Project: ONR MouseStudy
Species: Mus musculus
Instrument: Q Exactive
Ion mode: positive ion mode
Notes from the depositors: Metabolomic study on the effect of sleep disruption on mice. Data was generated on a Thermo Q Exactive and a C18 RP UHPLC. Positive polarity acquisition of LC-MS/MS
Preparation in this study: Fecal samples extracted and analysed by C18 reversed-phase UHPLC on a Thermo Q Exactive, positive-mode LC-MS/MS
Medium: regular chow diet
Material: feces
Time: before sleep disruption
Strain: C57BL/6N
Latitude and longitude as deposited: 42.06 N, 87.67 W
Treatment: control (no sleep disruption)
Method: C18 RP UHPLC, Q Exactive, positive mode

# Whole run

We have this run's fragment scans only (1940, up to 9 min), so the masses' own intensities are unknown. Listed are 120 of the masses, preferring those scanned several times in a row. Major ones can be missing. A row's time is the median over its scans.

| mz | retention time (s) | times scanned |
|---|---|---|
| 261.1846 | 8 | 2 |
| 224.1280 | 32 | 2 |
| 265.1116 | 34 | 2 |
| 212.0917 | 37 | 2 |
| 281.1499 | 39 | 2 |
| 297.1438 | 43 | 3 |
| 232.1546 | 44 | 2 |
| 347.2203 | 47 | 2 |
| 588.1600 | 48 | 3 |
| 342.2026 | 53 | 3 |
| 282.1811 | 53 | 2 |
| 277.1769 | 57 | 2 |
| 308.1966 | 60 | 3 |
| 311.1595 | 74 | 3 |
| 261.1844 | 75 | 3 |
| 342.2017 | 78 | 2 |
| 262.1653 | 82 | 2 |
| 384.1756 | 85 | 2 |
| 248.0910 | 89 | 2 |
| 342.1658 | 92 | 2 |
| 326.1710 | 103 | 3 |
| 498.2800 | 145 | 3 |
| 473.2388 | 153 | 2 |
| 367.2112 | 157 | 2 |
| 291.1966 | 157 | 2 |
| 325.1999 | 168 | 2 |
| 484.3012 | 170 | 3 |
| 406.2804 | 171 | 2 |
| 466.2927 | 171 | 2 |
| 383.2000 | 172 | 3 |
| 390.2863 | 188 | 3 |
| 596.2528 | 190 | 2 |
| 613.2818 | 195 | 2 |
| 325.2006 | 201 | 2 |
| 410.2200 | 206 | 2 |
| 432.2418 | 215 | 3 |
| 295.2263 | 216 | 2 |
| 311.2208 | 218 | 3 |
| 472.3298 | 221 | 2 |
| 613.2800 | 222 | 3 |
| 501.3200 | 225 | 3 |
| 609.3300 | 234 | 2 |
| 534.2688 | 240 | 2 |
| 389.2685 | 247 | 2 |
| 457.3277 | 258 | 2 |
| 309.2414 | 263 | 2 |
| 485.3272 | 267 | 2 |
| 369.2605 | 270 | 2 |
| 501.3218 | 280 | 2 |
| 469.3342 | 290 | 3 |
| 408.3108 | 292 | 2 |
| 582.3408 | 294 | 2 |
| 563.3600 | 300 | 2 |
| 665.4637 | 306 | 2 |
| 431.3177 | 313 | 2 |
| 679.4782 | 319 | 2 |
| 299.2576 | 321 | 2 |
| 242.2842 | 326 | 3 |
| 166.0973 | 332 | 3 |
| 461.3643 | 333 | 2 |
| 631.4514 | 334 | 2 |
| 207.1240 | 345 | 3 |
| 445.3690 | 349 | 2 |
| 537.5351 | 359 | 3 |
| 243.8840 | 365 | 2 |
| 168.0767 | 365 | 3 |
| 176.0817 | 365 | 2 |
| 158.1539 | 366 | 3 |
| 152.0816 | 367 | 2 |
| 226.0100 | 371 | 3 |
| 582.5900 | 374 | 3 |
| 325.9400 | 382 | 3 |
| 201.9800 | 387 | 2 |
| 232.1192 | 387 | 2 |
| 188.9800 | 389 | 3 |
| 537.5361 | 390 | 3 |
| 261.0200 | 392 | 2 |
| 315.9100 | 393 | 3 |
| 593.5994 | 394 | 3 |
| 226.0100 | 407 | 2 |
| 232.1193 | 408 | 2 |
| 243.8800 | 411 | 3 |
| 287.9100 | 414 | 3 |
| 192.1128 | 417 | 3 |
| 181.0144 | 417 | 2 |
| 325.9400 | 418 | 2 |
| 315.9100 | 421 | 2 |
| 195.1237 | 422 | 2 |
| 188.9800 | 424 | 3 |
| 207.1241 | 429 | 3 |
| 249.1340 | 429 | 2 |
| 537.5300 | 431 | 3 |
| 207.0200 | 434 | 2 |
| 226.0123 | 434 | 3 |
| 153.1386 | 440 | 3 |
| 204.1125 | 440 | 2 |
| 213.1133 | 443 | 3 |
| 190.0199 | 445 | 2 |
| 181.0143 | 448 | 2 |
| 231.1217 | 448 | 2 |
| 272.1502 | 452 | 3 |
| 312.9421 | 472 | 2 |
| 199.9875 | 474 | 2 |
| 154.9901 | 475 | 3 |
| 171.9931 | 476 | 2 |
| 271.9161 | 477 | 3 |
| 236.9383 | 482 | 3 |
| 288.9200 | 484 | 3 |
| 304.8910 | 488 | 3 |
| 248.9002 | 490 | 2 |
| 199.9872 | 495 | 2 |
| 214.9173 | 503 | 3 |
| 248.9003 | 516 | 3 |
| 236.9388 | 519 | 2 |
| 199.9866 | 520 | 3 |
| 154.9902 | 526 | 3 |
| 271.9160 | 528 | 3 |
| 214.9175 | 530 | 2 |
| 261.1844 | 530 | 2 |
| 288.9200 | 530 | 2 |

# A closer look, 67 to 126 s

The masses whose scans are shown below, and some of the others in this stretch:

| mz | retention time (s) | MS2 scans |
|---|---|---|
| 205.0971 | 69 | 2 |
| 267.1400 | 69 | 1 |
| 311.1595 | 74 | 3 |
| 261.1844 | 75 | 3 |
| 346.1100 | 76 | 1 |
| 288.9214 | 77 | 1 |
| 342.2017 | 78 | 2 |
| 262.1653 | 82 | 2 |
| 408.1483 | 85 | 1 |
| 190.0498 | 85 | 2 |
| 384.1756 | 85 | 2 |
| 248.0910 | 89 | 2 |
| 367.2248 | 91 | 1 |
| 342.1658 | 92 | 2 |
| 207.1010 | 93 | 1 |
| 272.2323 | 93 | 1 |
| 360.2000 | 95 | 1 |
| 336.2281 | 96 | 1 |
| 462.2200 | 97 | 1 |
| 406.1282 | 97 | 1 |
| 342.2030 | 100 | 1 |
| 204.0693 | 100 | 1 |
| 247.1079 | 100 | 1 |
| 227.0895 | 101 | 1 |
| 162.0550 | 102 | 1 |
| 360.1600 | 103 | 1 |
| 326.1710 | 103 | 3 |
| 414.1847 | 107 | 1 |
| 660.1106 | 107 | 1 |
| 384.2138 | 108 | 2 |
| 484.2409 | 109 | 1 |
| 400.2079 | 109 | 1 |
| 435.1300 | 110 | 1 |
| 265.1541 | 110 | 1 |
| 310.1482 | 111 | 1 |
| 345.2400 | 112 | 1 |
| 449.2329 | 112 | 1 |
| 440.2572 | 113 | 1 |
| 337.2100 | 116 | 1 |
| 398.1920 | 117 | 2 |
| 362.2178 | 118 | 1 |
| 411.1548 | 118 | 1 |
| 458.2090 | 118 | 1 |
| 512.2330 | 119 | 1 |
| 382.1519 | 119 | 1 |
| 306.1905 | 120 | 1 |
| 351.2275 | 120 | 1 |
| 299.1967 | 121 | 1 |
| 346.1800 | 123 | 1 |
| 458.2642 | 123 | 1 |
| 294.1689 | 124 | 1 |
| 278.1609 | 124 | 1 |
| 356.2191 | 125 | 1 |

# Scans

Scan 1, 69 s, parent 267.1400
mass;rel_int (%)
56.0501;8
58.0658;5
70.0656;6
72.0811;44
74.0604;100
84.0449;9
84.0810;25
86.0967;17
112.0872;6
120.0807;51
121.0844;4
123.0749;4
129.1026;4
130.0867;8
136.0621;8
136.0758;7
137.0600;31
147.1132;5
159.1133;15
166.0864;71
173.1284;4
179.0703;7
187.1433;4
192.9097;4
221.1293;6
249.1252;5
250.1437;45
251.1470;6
By mass alone: 56.0501 C3H6N+. Formula: undetermined. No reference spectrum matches.

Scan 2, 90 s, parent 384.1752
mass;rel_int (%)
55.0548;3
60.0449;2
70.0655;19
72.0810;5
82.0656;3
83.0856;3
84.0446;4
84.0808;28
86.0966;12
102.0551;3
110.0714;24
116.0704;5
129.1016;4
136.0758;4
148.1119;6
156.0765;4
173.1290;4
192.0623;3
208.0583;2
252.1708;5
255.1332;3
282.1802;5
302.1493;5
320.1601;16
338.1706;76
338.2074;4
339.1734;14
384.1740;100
Precursor loses CH2O2 to 338.1706, CH2O2 + H2O to 320.1601. Candidate ion formulas, none certain: C17H26N3O7+, score 0.54. The first would be C17H25N3O7 as [M+H]+. Assuming C17H26N3O7+: assigned product ions: 338.1706 C16H24N3O5+, 320.1601 C16H22N3O4+, 302.1493 C16H20N3O3+, 282.1802 C14H24N3O3+, 255.1332 C12H19N2O4+, 252.1708 C13H22N3O2+, 173.1290 C8H17N2O2+, 156.0765 C6H10N3O2+, 148.1119 C10H14N+, 136.0758 C8H10NO+, 129.1016 C6H13N2O+, 116.0704 C5H10NO2+, 110.0714 C5H8N3+, 86.0966 C5H12N+, 84.0808 C5H10N+, 84.0446 C4H6NO+, 72.0810 C4H10N+, 70.0655 C4H8N+. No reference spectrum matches.

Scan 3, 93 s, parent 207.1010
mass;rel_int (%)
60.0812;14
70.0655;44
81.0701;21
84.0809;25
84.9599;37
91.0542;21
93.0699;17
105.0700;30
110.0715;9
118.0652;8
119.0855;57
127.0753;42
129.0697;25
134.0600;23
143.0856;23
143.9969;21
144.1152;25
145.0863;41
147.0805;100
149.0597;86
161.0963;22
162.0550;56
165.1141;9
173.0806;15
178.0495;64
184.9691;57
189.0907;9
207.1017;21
Precursor loses CH2O2 to 161.0963, C2H4O2 to 147.0805, CH2O2 + H2O to 143.0856. By mass alone: 143.0856 C11H11+, 129.0697 C10H9+, 119.0855 C9H11+, 105.0700 C8H9+, 93.0699 C7H9+, 91.0542 C7H7+, 84.0809 C5H10N+, 81.0701 C6H9+, 70.0655 C4H8N+, 60.0812 C3H10N+. Possible markers: 91.0542 (benzyl or tropylium), 84.0809 (lysine or pipecolate immonium), 70.0655 (proline immonium). Formula: undetermined. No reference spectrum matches.

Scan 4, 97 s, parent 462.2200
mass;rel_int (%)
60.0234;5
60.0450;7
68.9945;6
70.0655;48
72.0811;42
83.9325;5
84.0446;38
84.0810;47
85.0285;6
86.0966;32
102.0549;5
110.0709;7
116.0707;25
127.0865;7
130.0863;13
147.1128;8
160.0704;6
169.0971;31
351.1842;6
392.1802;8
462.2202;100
By mass alone: 116.0707 C5H10NO2+, 102.0549 C4H8NO2+, 86.0966 C5H12N+, 85.0285 C4H5O2+, 84.0810 C5H10N+, 84.0446 C4H6NO+, 72.0811 C4H10N+, 70.0655 C4H8N+, 60.0450 C2H6NO+. Possible markers: 86.0966 (leucine or isoleucine immonium), 84.0810 (lysine or pipecolate immonium), 84.0446 (glutamate or glutamine fragment). Formula: undetermined. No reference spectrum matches.

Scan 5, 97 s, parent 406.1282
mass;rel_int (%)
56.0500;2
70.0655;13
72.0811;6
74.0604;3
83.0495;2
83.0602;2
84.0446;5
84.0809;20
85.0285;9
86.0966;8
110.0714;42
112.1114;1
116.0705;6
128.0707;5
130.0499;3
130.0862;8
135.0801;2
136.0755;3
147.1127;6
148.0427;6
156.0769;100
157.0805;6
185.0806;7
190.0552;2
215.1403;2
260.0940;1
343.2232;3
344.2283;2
By mass alone: 116.0705 C5H10NO2+, 86.0966 C5H12N+, 85.0285 C4H5O2+, 84.0809 C5H10N+, 84.0446 C4H6NO+, 72.0811 C4H10N+, 70.0655 C4H8N+. Possible markers: 84.0809 (lysine or pipecolate immonium). Candidate ion formulas, none certain: C15H24N3O8S+, score 0.13. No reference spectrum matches.

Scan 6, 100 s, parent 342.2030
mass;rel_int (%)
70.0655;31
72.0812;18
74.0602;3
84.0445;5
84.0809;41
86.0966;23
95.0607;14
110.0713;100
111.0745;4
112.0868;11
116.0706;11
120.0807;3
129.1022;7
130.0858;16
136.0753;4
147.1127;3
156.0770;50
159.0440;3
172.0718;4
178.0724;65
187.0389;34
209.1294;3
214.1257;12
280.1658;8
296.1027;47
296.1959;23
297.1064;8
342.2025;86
Tentative composition C16H28N3O5+.
Peaks:
  70.0655 C4H8N+
  72.0812 C4H10N+
  84.0445 C4H6NO+
  84.0809 C5H10N+
  86.0966 C5H12N+
  95.0607 C5H7N2+
  110.0713 C5H8N3+
  112.0868 C5H10N3+
  116.0706 C5H10NO2+
  129.1022 C6H13N2O+
  130.0858 C6H12NO2+
  136.0753 C8H10NO+
  156.0770 C6H10N3O2+
  178.0724 C9H10N2O2+•
  187.0389 C11H7O3+
  280.1658 C14H22N3O3+ (loss of C2H6O2)
  296.1959 C15H26N3O3+ (loss of CH2O2)
  342.2025 precursor

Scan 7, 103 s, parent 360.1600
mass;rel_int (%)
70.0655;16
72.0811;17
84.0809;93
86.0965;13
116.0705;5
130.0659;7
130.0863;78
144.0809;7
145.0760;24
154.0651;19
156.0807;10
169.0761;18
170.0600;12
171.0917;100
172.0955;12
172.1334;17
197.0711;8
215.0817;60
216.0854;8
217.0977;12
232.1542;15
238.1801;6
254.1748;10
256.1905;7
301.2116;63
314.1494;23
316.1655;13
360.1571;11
By mass alone: 156.0807 C11H10N+, 145.0760 C9H9N2+, 144.0809 C10H10N+, 130.0659 C9H8N+, 116.0705 C5H10NO2+, 86.0965 C5H12N+, 84.0809 C5H10N+, 72.0811 C4H10N+, 70.0655 C4H8N+. Possible markers: 84.0809 (lysine or pipecolate immonium), 70.0655 (proline immonium). Formula: undetermined. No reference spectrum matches.

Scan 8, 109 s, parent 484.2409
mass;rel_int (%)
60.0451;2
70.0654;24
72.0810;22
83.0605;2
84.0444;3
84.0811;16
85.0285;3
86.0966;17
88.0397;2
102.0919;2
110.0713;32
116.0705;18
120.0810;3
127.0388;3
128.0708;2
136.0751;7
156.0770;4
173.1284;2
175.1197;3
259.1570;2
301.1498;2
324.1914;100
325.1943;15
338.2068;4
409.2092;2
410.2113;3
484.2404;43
By mass alone: 116.0705 C5H10NO2+, 86.0966 C5H12N+, 84.0811 C5H10N+, 72.0810 C4H10N+, 70.0654 C4H8N+. Possible markers: 86.0966 (leucine or isoleucine immonium), 84.0811 (lysine or pipecolate immonium), 70.0654 (proline immonium). Formula: undetermined. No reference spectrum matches.

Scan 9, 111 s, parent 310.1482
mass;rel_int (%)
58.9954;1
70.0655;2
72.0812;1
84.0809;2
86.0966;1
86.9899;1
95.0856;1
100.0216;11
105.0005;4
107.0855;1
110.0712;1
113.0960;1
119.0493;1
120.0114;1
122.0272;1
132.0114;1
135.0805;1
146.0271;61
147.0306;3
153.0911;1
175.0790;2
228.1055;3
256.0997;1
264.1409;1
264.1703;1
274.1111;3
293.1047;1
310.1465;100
Tentative composition C16H24NO3S+.
Peaks:
  100.0216 C4H6NS+
  105.0005 C3H5O2S+
  146.0271 C5H8NO2S+
  228.1055 C11H18NO2S+ (loss of C5H6O)
  310.1465 precursor
Possible structures for C16H23NO3S [M+H]+ (probability):
  CCC(C)(C)c1ccc(OCC2NC(C(=O)O)CS2)cc1 0.09
  Cc1ccc(C(C)(C)C)c(OCC2NC(C(=O)O)CS2)c1 0.08
  none of these 0.83

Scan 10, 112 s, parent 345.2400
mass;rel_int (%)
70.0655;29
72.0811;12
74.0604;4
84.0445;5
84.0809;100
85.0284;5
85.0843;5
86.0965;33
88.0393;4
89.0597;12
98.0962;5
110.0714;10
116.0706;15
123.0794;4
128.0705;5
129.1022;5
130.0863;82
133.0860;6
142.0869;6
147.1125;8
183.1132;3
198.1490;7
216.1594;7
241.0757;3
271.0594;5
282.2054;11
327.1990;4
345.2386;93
Tentative composition C17H33N2O5+. This scan alone may not settle the call.
Peaks:
  70.0655 C4H8N+
  72.0811 C4H10N+
  74.0604 C3H8NO+
  84.0445 C4H6NO+
  84.0809 C5H10N+
  85.0284 C4H5O2+
  86.0965 C5H12N+
  98.0962 C6H12N+
  116.0706 C5H10NO2+
  123.0794 C8H11O+
  128.0705 C6H10NO2+
  129.1022 C6H13N2O+
  130.0863 C6H12NO2+
  142.0869 C7H12NO2+
  147.1125 C6H15N2O2+
  198.1490 C11H20NO2+
  216.1594 C11H22NO3+
  282.2054 C16H28NO3+ (loss of CH5NO2)
  345.2386 precursor

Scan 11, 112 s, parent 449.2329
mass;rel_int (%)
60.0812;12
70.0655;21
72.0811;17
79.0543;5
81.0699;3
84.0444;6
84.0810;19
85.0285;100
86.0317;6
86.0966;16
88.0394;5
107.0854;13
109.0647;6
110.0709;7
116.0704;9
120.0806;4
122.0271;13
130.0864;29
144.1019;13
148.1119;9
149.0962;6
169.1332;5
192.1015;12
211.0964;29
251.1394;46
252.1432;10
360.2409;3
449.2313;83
By mass alone: 148.1119 C10H14N+, 116.0704 C5H10NO2+, 107.0854 C8H11+, 88.0394 C3H6NO2+, 86.0966 C5H12N+, 85.0285 C4H5O2+, 84.0810 C5H10N+, 84.0444 C4H6NO+, 79.0543 C6H7+, 72.0811 C4H10N+, 70.0655 C4H8N+, 60.0812 C3H10N+. Possible markers: 86.0966 (leucine or isoleucine immonium), 85.0285 (the acylcarnitine marker), 84.0810 (lysine or pipecolate immonium). Formula: undetermined. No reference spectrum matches.

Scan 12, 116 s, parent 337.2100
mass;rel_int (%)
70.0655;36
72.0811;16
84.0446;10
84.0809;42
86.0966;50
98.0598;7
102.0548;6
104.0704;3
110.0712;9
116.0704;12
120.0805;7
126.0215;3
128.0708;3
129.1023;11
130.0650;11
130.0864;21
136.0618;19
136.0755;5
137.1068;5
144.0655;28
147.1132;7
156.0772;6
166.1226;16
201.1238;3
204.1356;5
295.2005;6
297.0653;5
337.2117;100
Precursor loses C2H2O to 295.2005. By mass alone: 144.0655 C6H10NO3+, 137.1068 C8H13N2+, 130.0650 C9H8N+, 120.0805 C8H10N+, 116.0704 C5H10NO2+, 104.0704 C4H10NO2+, 102.0548 C4H8NO2+, 86.0966 C5H12N+, 84.0809 C5H10N+, 84.0446 C4H6NO+, 72.0811 C4H10N+, 70.0655 C4H8N+. Possible markers: 130.0650 (indole methylene), 86.0966 (leucine or isoleucine immonium), 84.0809 (lysine or pipecolate immonium). Formula: undetermined. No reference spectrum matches.

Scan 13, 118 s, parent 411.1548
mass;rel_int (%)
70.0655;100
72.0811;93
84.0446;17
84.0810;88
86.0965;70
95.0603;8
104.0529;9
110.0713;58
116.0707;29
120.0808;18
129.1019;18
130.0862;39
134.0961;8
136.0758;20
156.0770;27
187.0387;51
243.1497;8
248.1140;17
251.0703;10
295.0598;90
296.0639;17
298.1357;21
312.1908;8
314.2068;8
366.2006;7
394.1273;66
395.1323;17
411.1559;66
Precursor loses NH3 to 394.1273. By mass alone: 134.0961 C9H12N+, 120.0808 C8H10N+, 116.0707 C5H10NO2+, 95.0603 C5H7N2+, 86.0965 C5H12N+, 84.0810 C5H10N+, 84.0446 C4H6NO+, 72.0811 C4H10N+, 70.0655 C4H8N+. Possible markers: 120.0808 (phenylalanine immonium), 86.0965 (leucine or isoleucine immonium), 84.0810 (lysine or pipecolate immonium). Candidate ion formulas, none certain: C14H27N4O8S+, score 0.47. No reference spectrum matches.

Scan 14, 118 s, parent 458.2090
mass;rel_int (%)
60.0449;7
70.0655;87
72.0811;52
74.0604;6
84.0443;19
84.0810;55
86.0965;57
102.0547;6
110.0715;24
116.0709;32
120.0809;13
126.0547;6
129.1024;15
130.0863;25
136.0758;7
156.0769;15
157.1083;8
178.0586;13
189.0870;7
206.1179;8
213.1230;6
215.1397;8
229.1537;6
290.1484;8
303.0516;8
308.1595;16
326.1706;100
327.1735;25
By mass alone: 120.0809 C8H10N+, 116.0709 C5H10NO2+, 102.0547 C4H8NO2+, 86.0965 C5H12N+, 84.0810 C5H10N+, 84.0443 C4H6NO+, 74.0604 C3H8NO+, 72.0811 C4H10N+, 70.0655 C4H8N+, 60.0449 C2H6NO+. Possible markers: 86.0965 (leucine or isoleucine immonium), 84.0810 (lysine or pipecolate immonium), 84.0443 (glutamate or glutamine fragment). Formula: undetermined. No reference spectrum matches.

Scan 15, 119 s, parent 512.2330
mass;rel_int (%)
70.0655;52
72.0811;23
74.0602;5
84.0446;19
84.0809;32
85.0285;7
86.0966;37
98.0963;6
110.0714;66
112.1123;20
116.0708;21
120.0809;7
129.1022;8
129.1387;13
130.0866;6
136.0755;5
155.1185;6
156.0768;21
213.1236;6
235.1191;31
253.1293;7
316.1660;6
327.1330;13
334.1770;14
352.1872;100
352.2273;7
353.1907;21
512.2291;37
By mass alone: 155.1185 C8H15N2O+, 129.1387 C7H17N2+, 120.0809 C8H10N+, 116.0708 C5H10NO2+, 112.1123 C7H14N+, 98.0963 C6H12N+, 86.0966 C5H12N+, 85.0285 C4H5O2+, 84.0809 C5H10N+, 84.0446 C4H6NO+, 74.0602 C3H8NO+, 72.0811 C4H10N+, 70.0655 C4H8N+. Possible markers: 86.0966 (leucine or isoleucine immonium), 84.0809 (lysine or pipecolate immonium), 84.0446 (glutamate or glutamine fragment). Formula: undetermined. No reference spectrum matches.

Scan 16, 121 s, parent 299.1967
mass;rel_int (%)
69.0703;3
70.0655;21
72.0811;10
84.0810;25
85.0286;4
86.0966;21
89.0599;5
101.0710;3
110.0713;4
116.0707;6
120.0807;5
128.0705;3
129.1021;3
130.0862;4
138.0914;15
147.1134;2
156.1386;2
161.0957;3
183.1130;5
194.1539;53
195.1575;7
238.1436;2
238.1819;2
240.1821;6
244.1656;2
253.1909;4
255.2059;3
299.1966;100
Candidate ion formulas, none certain: C15H27N2O4+, score 0.89. The first would be C15H26N2O4 as [M+H]+. Assuming C15H27N2O4+: assigned ions: 255.2059 C14H27N2O2+, 253.1909 C14H25N2O2+, 194.1539 C12H20NO+, 183.1130 C9H15N2O2+, 161.0957 C11H13O+, 138.0914 C8H12NO+, 130.0862 C6H12NO2+, 129.1021 C6H13N2O+, 128.0705 C6H10NO2+, 120.0807 C8H10N+, 116.0707 C5H10NO2+, 101.0710 C4H9N2O+, 86.0966 C5H12N+, 85.0286 C4H5O2+, 84.0810 C5H10N+, 72.0811 C4H10N+, 70.0655 C4H8N+, 69.0703 C5H9+. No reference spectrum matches.

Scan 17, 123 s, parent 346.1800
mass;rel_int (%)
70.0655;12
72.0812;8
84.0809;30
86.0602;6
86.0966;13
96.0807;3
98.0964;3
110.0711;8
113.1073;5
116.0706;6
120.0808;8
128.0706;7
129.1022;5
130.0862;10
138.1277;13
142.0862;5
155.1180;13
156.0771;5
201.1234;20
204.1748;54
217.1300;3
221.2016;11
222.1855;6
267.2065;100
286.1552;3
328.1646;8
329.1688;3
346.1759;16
By mass alone: 138.1277 C9H16N+, 120.0808 C8H10N+, 116.0706 C5H10NO2+, 113.1073 C6H13N2+, 86.0966 C5H12N+, 86.0602 C4H8NO+, 84.0809 C5H10N+, 72.0812 C4H10N+, 70.0655 C4H8N+. Possible markers: 84.0809 (lysine or pipecolate immonium). Formula: undetermined. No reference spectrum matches.

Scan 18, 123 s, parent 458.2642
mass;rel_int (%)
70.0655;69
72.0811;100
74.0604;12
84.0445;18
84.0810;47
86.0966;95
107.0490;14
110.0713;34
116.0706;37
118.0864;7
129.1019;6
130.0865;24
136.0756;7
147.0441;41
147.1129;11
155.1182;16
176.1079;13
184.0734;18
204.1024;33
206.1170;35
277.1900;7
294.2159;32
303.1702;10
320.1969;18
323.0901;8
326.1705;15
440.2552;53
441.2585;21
Ion C25H36N3O5+, likely [M+H]+ of C25H35N3O5; structure open. Class: Phenols. This scan alone may not settle the call.
Peaks:
  70.0655 C4H8N+
  72.0811 C4H10N+
  74.0604 C3H8NO+
  84.0445 C4H6NO+
  84.0810 C5H10N+
  86.0966 C5H12N+
  107.0490 C7H7O+
  110.0713 C5H8N3+
  116.0706 C5H10NO2+
  118.0864 C5H12NO2+
  129.1019 C6H13N2O+
  130.0865 C6H12NO2+
  136.0756 C8H10NO+
  147.0441 C9H7O2+
  147.1129 C6H15N2O2+
  155.1182 C8H15N2O+
  176.1079 C11H14NO+
  204.1024 C12H14NO2+
  206.1170 C12H16NO2+
  277.1900 C16H25N2O2+
  294.2159 C16H28N3O2+
  303.1702 C17H23N2O3+
  320.1969 C17H26N3O3+
  326.1705 C15H24N3O5+
  440.2552 C25H34N3O4+ (loss of H2O)
Possible structures for C25H35N3O5 [M+H]+ (probability):
  NCCCCN(CCCNC(=O)CCc1ccc(O)cc1)C(=O)CCc1ccc(O)c(O)c1 (in silico) 0.08
  NCCCCN(CCCNC(=O)CCc1ccc(O)c(O)c1)C(=O)CCc1ccc(O)cc1 (in silico) 0.05
  none of these 0.87

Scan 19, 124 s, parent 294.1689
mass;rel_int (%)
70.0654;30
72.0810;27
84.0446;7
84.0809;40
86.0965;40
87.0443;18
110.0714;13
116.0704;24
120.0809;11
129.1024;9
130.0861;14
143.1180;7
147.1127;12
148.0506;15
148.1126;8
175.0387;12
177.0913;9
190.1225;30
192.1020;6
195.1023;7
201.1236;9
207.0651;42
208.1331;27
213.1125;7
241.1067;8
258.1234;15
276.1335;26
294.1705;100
Precursor loses C6H10O4 to 148.1126. Candidate ion formulas, none certain: C16H24NO4+, score 0.73. Assuming C16H24NO4+: peaks explained: 213.1125 C11H17O4+, 208.1331 C12H18NO2+, 207.0651 C11H11O4+, 195.1023 C11H15O3+, 192.1020 C11H14NO2+, 190.1225 C12H16NO+, 177.0913 C11H13O2+, 87.0443 C4H7O2+. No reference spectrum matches.

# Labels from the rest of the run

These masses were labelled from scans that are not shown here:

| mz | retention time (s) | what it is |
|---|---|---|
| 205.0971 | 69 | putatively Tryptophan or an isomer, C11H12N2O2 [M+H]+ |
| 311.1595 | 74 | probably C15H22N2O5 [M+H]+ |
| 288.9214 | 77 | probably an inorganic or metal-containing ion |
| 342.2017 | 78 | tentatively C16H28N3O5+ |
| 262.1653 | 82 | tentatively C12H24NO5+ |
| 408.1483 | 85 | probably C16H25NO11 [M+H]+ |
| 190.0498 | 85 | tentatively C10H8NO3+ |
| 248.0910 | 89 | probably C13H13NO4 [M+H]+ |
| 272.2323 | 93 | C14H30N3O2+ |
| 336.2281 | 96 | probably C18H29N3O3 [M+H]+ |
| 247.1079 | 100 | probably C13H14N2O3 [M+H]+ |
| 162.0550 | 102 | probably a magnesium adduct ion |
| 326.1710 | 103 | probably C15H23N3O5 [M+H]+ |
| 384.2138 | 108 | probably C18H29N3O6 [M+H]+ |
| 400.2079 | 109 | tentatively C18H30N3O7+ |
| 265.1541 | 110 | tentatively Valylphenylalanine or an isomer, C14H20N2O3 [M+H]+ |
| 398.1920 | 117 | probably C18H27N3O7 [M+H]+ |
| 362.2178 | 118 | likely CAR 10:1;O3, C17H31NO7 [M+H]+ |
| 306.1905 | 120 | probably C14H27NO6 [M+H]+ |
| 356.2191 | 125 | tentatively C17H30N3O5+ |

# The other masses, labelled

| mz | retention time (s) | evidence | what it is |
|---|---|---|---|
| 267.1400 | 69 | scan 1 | not assigned |
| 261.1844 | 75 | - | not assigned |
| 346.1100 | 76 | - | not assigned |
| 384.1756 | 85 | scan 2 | not assigned |
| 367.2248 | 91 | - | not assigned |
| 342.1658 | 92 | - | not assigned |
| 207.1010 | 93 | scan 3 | not assigned |
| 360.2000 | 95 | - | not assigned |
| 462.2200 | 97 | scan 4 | not assigned |
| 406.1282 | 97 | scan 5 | not assigned |
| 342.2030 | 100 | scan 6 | tentatively C16H28N3O5+ |
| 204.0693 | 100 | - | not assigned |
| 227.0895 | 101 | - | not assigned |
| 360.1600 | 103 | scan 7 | not assigned |
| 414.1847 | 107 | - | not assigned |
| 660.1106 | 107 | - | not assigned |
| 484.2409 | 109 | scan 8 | not assigned |
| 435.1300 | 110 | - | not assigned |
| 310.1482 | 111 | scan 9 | tentatively C16H24NO3S+ |
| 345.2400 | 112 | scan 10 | tentatively C17H33N2O5+ |
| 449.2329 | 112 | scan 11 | not assigned |
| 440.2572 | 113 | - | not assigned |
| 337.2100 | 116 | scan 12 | not assigned |
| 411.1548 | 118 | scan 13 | not assigned |
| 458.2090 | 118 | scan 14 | not assigned |
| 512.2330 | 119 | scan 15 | not assigned |
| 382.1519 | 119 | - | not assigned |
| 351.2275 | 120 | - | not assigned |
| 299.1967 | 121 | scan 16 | not assigned |
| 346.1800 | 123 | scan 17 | not assigned |
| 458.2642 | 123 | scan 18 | probably C25H35N3O5 [M+H]+ |
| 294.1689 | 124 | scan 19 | not assigned |
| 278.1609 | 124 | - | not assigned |